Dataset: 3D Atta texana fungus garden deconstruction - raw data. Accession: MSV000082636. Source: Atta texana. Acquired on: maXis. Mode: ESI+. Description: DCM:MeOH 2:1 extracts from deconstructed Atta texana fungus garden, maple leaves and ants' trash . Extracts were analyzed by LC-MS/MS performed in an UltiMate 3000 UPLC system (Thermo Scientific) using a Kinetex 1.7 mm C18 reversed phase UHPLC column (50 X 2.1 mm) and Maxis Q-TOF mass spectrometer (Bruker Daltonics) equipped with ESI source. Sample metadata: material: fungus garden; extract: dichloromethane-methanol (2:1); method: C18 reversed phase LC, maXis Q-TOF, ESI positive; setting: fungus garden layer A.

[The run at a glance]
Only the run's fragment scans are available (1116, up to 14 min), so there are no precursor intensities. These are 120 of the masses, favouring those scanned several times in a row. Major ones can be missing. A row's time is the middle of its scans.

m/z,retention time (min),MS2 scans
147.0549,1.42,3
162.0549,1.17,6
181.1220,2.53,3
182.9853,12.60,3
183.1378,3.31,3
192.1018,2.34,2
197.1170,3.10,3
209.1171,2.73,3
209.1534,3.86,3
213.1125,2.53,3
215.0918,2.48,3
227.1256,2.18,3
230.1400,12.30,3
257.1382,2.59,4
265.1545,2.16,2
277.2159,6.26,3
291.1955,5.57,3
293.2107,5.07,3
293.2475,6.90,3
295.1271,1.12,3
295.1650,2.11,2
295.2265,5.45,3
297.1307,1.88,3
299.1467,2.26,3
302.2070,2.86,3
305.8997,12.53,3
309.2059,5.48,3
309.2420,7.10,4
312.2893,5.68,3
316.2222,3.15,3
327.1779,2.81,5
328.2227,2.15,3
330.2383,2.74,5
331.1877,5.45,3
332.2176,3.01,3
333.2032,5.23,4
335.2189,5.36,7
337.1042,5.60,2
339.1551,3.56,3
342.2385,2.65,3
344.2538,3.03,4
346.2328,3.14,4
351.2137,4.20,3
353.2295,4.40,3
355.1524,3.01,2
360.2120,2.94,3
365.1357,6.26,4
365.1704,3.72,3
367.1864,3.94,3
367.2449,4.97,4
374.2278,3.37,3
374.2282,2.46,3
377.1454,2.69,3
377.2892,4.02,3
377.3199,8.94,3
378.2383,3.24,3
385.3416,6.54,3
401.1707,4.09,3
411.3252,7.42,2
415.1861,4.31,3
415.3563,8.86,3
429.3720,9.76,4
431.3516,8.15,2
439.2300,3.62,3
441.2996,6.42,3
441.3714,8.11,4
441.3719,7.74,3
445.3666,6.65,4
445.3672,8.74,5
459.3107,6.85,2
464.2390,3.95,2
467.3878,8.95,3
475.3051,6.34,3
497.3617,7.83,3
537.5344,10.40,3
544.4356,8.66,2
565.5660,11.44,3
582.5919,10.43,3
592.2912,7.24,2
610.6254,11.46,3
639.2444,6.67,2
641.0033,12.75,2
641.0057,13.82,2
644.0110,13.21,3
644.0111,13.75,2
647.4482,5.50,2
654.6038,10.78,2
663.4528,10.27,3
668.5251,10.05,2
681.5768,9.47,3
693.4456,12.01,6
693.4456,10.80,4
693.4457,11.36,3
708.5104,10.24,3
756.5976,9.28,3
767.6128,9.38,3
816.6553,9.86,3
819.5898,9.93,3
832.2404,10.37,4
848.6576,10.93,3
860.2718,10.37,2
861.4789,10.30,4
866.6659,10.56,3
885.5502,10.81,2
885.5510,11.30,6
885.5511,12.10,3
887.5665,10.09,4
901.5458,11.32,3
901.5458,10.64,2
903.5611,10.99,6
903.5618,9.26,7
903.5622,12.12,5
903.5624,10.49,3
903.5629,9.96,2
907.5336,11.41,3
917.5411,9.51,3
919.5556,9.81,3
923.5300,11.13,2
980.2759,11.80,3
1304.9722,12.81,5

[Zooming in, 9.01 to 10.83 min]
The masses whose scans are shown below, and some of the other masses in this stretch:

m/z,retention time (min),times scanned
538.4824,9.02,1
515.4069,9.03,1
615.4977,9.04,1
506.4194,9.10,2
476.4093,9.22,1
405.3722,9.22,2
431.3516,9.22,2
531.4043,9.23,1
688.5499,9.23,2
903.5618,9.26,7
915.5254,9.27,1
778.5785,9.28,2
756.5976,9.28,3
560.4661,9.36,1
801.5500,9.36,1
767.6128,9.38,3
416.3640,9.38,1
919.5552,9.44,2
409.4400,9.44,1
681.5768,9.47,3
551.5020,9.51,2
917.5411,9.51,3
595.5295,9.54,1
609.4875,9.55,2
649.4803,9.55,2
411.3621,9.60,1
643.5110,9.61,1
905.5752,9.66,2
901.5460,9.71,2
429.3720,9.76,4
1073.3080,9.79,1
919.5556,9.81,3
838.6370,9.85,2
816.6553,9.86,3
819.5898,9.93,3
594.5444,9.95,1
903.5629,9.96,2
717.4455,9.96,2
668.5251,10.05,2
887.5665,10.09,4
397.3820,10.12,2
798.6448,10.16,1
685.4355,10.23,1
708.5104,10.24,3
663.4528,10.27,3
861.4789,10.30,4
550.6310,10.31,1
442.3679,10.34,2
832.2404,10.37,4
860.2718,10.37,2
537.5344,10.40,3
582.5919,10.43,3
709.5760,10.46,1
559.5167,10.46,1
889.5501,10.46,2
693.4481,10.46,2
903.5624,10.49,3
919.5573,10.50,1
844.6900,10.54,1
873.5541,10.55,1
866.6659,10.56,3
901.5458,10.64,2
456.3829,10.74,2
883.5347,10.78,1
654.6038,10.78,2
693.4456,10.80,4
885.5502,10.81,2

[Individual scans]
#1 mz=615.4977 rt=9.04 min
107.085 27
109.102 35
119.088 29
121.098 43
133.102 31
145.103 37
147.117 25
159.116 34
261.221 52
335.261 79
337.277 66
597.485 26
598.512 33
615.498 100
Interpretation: Composition C39H67O5+; not identified further.

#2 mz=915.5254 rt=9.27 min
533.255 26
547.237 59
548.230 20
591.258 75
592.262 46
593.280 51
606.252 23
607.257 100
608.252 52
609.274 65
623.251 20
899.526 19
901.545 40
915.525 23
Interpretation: Best ion formula, uncertain: C55H71N4O8+. Likely class: Tetrapyrroles and derivatives.
Assigned peaks: 547.237 C35H33NO5+•; 591.258 C35H35N4O5+; 592.262 C41H36O4+•; 593.280 C40H37N2O3+; 607.257 C35H35N4O6+; 609.274 C40H37N2O4+; 623.251 C35H35N4O7+; 915.525 precursor

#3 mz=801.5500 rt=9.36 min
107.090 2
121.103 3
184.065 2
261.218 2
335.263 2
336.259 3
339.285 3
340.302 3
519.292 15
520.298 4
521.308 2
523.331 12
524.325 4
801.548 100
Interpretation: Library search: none. No formula scored well.

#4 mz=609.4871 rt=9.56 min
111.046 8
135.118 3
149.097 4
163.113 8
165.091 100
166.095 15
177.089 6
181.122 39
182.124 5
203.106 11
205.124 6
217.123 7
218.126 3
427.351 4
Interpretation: Best ion formula, uncertain: C40H65O4+. This scan alone may not settle the call.
Assigned peaks: 149.097 C10H13O+; 163.113 C11H15O+; 165.091 C10H13O2+; 181.122 C11H17O2+; 203.106 C13H15O2+; 217.123 C14H17O2+

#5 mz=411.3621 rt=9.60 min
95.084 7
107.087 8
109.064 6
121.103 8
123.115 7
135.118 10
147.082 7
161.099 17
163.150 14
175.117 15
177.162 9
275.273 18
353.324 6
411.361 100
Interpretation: Composition C29H47O+; not identified further. This scan alone may not settle the call.

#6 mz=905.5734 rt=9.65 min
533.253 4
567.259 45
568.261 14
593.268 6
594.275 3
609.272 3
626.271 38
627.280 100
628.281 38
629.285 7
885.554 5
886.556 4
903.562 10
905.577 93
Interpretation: Best ion formula, uncertain: C55H75N4O7+. What was isolated is the M+2 isotope of that ion.

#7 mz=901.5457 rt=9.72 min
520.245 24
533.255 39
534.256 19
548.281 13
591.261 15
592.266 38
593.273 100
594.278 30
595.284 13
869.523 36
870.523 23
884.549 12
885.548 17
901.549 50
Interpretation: Best ion formula, uncertain: C55H73N4O7+. Another ion of the same compound would help confirm this.
Assigned peaks: 548.281 C36H38NO4+; 591.261 C35H35N4O5+; 592.266 C37H38NO6+; 593.273 C35H37N4O5+; 869.523 C54H69N4O6+ loss of CH4O; 901.549 precursor

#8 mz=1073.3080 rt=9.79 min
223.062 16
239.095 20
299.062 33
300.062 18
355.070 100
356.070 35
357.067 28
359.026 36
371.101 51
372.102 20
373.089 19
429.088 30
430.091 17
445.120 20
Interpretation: Reads as siloxane background ion.

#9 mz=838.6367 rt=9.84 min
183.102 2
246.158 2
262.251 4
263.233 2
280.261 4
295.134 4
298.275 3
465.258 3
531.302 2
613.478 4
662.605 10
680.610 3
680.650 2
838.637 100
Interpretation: Probably HexCer 40:1;O4, C46H89NO10, as [M+Na]+. Another ion of the same compound would help confirm this.
Assigned peaks: 262.251 C16H33NNa+; 263.233 C16H32NaO+; 280.261 C16H35NNaO+; 295.134 C19H19O3+; 298.275 C18H36NO2+; 662.605 C40H81NNaO4+; 838.637 precursor

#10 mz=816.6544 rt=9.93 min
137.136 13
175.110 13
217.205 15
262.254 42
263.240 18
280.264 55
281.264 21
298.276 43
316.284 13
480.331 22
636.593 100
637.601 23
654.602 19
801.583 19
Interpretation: Elutes with scan 9, and together they fit one molecule, C46H89NO10, as [M+Na]+ there and [M+H]+ here. Probably HexCer 40:1;O4, C46H89NO10, as [M+H]+.
Assigned peaks: 262.254 C18H32N+; 280.264 C18H34NO+; 316.284 C18H38NO3+; 636.593 C40H78NO4+; 654.602 C40H80NO5+

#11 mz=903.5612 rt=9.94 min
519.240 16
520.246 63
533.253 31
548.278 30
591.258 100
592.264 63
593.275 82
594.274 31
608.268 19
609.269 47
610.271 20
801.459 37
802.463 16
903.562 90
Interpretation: Ion C55H75N4O7+, likely [M+H]+ of C55H74N4O7; structure open.
Assigned peaks: 591.258 C35H35N4O5+; 593.275 C35H37N4O5+; 594.274 C36H38N2O6+•; 609.269 C35H37N4O6+; 801.459 C49H61N4O6+; 903.562 precursor

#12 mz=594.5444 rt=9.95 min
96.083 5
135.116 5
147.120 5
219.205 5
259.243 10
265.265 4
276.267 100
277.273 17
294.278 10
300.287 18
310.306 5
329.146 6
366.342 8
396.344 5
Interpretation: Best ion formula, uncertain: C37H72NO4+. This scan alone may not settle the call.
Assigned peaks: 135.116 C10H15+; 259.243 C19H31+; 276.267 C19H34N+; 294.278 C19H36NO+

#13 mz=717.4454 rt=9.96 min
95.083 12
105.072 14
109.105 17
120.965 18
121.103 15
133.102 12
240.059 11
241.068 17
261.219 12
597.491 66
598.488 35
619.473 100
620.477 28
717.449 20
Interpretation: Best ion formula, uncertain: C39H67NaO8P+.

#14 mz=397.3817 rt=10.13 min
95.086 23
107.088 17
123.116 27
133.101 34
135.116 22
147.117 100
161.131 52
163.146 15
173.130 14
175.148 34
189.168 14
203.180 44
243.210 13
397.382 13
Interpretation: Best ion formula, uncertain: C29H49+.
Assigned peaks: 95.086 C7H11+; 123.116 C9H15+; 135.116 C10H15+; 147.117 C11H15+; 175.148 C13H19+; 203.180 C15H23+; 243.210 C18H27+; 397.382 precursor

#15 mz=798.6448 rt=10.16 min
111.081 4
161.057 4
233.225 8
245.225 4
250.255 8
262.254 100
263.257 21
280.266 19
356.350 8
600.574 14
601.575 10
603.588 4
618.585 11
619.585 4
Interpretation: Composition C46H88NO9+; not identified further.

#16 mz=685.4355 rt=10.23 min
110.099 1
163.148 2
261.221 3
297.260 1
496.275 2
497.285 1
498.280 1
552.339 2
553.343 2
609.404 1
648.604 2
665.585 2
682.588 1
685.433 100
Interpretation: Best ion formula, uncertain: C42H63NaO4P+. Another ion of the same compound would help confirm this.

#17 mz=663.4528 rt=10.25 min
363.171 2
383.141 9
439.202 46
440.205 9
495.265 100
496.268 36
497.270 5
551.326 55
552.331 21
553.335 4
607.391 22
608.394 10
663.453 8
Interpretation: [M+H]+, C42H63O4P, CC(C)(C)c1ccc(OP(=O)(Oc2ccc(C(C)(C)C)cc2C(C)(C)C)Oc2ccc(C(C)(C)C)cc2C(C)(C)C)c(C(C)(C)C)c1, Tris(2,4-di-tert-butylphenyl)phosphate [level 2]. Class: Organic phosphoric acids and derivatives.
Assigned peaks: 383.141 C22H24O4P+; 439.202 C26H32O4P+; 495.265 C30H40O4P+; 551.326 C34H48O4P+; 607.391 C38H56O4P+ loss of C4H8; 663.453 precursor

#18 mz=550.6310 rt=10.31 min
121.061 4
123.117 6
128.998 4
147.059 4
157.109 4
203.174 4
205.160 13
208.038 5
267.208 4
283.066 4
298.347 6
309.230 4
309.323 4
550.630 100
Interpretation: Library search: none. No formula scored well. By mass alone: 123.117 C9H15+.

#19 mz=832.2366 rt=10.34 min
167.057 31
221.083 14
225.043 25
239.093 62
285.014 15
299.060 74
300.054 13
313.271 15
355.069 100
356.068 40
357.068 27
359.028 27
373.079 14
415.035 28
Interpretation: Reads as siloxane background ion.

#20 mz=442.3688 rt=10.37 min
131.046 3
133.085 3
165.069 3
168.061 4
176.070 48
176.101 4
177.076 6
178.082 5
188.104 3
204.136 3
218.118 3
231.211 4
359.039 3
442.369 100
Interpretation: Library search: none. Candidate ion formulas, none certain: C29H48NO2+ 0.36.

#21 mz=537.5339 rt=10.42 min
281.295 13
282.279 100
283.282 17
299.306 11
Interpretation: Tentatively N-[2-(hexadecanoylamino)ethyl]hexadecanamide, CCCCCCCCCCCCCCCC(=O)NCCNC(=O)CCCCCCCCCCCCCCC or a related isomer (C34H68N2O2, [M+H]+). Likely class: Fatty Acyls.
Assigned peaks: 281.295 C18H37N2+; 282.279 C18H36NO+; 299.306 C18H39N2O+

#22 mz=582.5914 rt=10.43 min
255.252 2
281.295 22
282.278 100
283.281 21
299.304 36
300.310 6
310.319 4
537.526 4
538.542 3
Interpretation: Likely N-[2-(hexadecanoylamino)ethyl]octadecanamide, CCCCCCCCCCCCCCCCCC(=O)NCCNC(=O)CCCCCCCCCCCCCCC or a close isomer (C36H72N2O2, [M+NH4]+).
Assigned peaks: 281.295 C18H37N2+; 282.278 C18H36NO+; 299.304 C18H39N2O+

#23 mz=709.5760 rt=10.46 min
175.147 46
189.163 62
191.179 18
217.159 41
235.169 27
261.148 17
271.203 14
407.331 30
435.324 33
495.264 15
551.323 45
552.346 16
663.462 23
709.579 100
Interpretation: Composition C46H77O5+; not identified further.

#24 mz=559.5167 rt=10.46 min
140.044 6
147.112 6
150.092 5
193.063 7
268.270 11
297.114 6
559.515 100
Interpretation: Appears at about the same time as scan 21, and together they fit one molecule, C34H68N2O2, as [M+H]+ there and [M+Na]+ here. That would make the ion C34H68N2NaO2+.

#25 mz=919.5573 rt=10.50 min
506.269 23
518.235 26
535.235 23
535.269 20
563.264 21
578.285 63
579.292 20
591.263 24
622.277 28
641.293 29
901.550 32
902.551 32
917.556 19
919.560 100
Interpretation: Best ion formula, uncertain: C55H75N4O8+.
Chance of each structure for C55H74N4O8 [M+H]+: C=Cc1c(C=O)c2cc3nc(c4c5[nH]c(cc6nc(cc1[nH]2)C(C)=C6CC)c(C)c5C(=O)C4C(=O)OC)C(CCC(=O)OCC(O)C(C)(O)CCCC(C)CCCC(C)CCCC(C)C)C3C (in silico) (0.05); C=Cc1c(C)c2cc3nc(c4c5nc(cc6[nH]c(cc1[nH]2)c(C=O)c6CC)C(C)=C5C(=O)C4C(=O)OC)C(CCC(=O)OCC(O)C(C)(O)CCCC(C)CCCC(C)CCCC(C)C)C3C (in silico) (0.03); C=Cc1c(C)c2cc3[nH]c(c4c5nc(cc6nc(cc1[nH]2)C(C=O)=C6CC)C(C)=C5C(=O)C4C(=O)OC)C(CCC(=O)OCC(O)C(C)(O)CCCC(C)CCCC(C)CCCC(C)C)C3C (in silico) (0.03); not listed (0.89)
Assigned peaks: 506.269 C34H36NO3+; 518.235 C25H34N4O8+•; 535.235 C32H31N4O4+; 578.285 C32H40N3O7+; 579.292 C34H43O8+; 591.263 C35H35N4O5+; 622.277 C38H40NO7+; 901.550 C55H73N4O7+ loss of H2O; 902.551 C55H74N4O7+•

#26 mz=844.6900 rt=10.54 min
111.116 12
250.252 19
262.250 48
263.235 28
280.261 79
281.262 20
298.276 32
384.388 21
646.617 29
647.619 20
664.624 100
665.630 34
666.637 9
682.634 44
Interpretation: Best ion formula, uncertain: C48H94NO10+.

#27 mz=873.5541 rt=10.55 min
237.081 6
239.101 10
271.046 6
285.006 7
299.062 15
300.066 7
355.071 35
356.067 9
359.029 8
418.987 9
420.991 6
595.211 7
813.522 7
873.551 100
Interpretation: Reads as siloxane background ion. This scan alone may not settle the call.

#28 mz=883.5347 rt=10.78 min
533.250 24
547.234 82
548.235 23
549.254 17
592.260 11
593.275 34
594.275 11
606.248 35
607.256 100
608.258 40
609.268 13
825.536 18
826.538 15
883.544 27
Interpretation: Best ion formula, uncertain: C55H71N4O6+. Likely class: Tetrapyrroles and derivatives.
Assigned peaks: 533.250 C30H35N3O6+•; 547.234 C33H31N4O4+; 549.254 C38H33N2O2+; 592.260 C41H36O4+•; 593.275 C35H37N4O5+; 594.275 C39H36N3O3+; 606.248 C35H34N4O6+•; 607.256 C35H35N4O6+; 609.268 C35H37N4O6+; 826.538 C53H70N4O4+•; 883.544 precursor

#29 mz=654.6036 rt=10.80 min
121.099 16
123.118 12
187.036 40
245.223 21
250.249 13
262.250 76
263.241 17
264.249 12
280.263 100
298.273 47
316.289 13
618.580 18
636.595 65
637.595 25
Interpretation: Ion C40H80NO5+, likely [M+H]+ of C40H79NO5; structure open.

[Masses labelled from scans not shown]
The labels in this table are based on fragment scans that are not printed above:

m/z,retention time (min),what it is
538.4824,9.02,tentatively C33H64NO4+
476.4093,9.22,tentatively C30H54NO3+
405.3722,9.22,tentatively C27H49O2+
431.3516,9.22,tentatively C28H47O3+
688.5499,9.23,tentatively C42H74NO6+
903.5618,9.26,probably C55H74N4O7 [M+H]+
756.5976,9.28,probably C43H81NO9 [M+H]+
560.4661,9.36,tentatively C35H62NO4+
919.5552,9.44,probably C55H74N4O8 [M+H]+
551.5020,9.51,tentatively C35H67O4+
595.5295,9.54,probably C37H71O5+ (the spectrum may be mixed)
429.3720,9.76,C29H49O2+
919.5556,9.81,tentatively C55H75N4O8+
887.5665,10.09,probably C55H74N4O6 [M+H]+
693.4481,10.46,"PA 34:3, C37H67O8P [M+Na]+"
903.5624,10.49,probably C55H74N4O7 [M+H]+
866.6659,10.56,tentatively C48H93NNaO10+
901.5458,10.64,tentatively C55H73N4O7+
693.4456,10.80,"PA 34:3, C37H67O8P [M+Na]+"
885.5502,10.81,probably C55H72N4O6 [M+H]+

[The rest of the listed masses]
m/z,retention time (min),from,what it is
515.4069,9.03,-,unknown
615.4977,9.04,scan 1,probably C39H67O5+
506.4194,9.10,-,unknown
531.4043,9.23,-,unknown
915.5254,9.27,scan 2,tentatively C55H71N4O8+
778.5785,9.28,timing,probably [M+Na]+ of the molecule that gives 756.5976 (C43H81NO9)
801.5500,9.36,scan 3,unknown
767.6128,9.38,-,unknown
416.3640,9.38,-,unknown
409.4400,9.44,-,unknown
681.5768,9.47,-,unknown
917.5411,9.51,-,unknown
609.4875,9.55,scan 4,tentatively C40H65O4+
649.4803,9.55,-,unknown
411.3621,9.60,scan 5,probably C29H47O+
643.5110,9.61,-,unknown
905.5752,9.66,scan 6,perhaps an isotope peak of C55H75N4O7+
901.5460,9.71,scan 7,tentatively C55H73N4O7+
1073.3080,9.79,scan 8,probably a siloxane background ion
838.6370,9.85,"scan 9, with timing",probably [M+Na]+ of the molecule that gives 816.6553 (likely HexCer 40:1;O4)
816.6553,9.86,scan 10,"likely HexCer 40:1;O4, C46H89NO10 [M+H]+"
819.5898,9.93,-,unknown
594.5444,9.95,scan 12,tentatively C37H72NO4+
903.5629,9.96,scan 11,probably C55H74N4O7 [M+H]+
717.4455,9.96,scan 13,tentatively C39H67NaO8P+
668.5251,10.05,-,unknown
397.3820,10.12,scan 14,tentatively C29H49+
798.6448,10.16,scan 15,probably C46H88NO9+
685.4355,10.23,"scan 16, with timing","probably [M+Na]+ of the molecule that gives 663.4528 (putatively Tris(2,4-di-tert-butylphenyl)phosphate), usually a lab contaminant"
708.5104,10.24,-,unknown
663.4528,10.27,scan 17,"putatively Tris(2,4-di-tert-butylphenyl)phosphate, C42H63O4P [M+H]+, usually a lab contaminant"
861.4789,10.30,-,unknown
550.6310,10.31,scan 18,unknown
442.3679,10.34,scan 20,unknown
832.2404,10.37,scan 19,probably a siloxane background ion
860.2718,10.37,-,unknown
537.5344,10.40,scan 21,"tentatively N-[2-(hexadecanoylamino)ethyl]hexadecanamide or an isomer, C34H68N2O2 [M+H]+, usually a lab contaminant"
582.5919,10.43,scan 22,"likely N-[2-(hexadecanoylamino)ethyl]octadecanamide or an isomer, C36H72N2O2 [M+NH4]+, usually a lab contaminant"
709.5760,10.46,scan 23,probably C46H77O5+
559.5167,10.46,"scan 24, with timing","probably [M+Na]+ of the molecule that gives 537.5344 (tentatively N-[2-(hexadecanoylamino)ethyl]hexadecanamide or an isomer), usually a lab contaminant"
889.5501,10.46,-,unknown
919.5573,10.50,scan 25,tentatively C55H75N4O8+
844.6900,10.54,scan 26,tentatively C48H94NO10+
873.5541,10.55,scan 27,probably a siloxane background ion
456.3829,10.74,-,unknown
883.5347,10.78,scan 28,tentatively C55H71N4O6+
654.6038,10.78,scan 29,probably C40H79NO5 [M+H]+

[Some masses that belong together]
- At 9.28 min, 2 masses probably come from one molecule, C43H81NO9: 756.5976 [M+H]+ and 778.5785 [M+Na]+.
- At 9.86 min, 2 masses probably come from one molecule, likely HexCer 40:1;O4 (C46H89NO10): 816.6553 [M+H]+ and 838.6370 [M+Na]+.
- At 10.27 min, 2 masses probably come from one molecule, putatively Tris(2,4-di-tert-butylphenyl)phosphate (C42H63O4P), usually a lab contaminant: 663.4528 [M+H]+ and 685.4355 [M+Na]+.
- At 10.40 min, 2 masses probably come from one molecule, tentatively N-[2-(hexadecanoylamino)ethyl]hexadecanamide or an isomer (C34H68N2O2), usually a lab contaminant: 537.5344 [M+H]+ and 559.5167 [M+Na]+.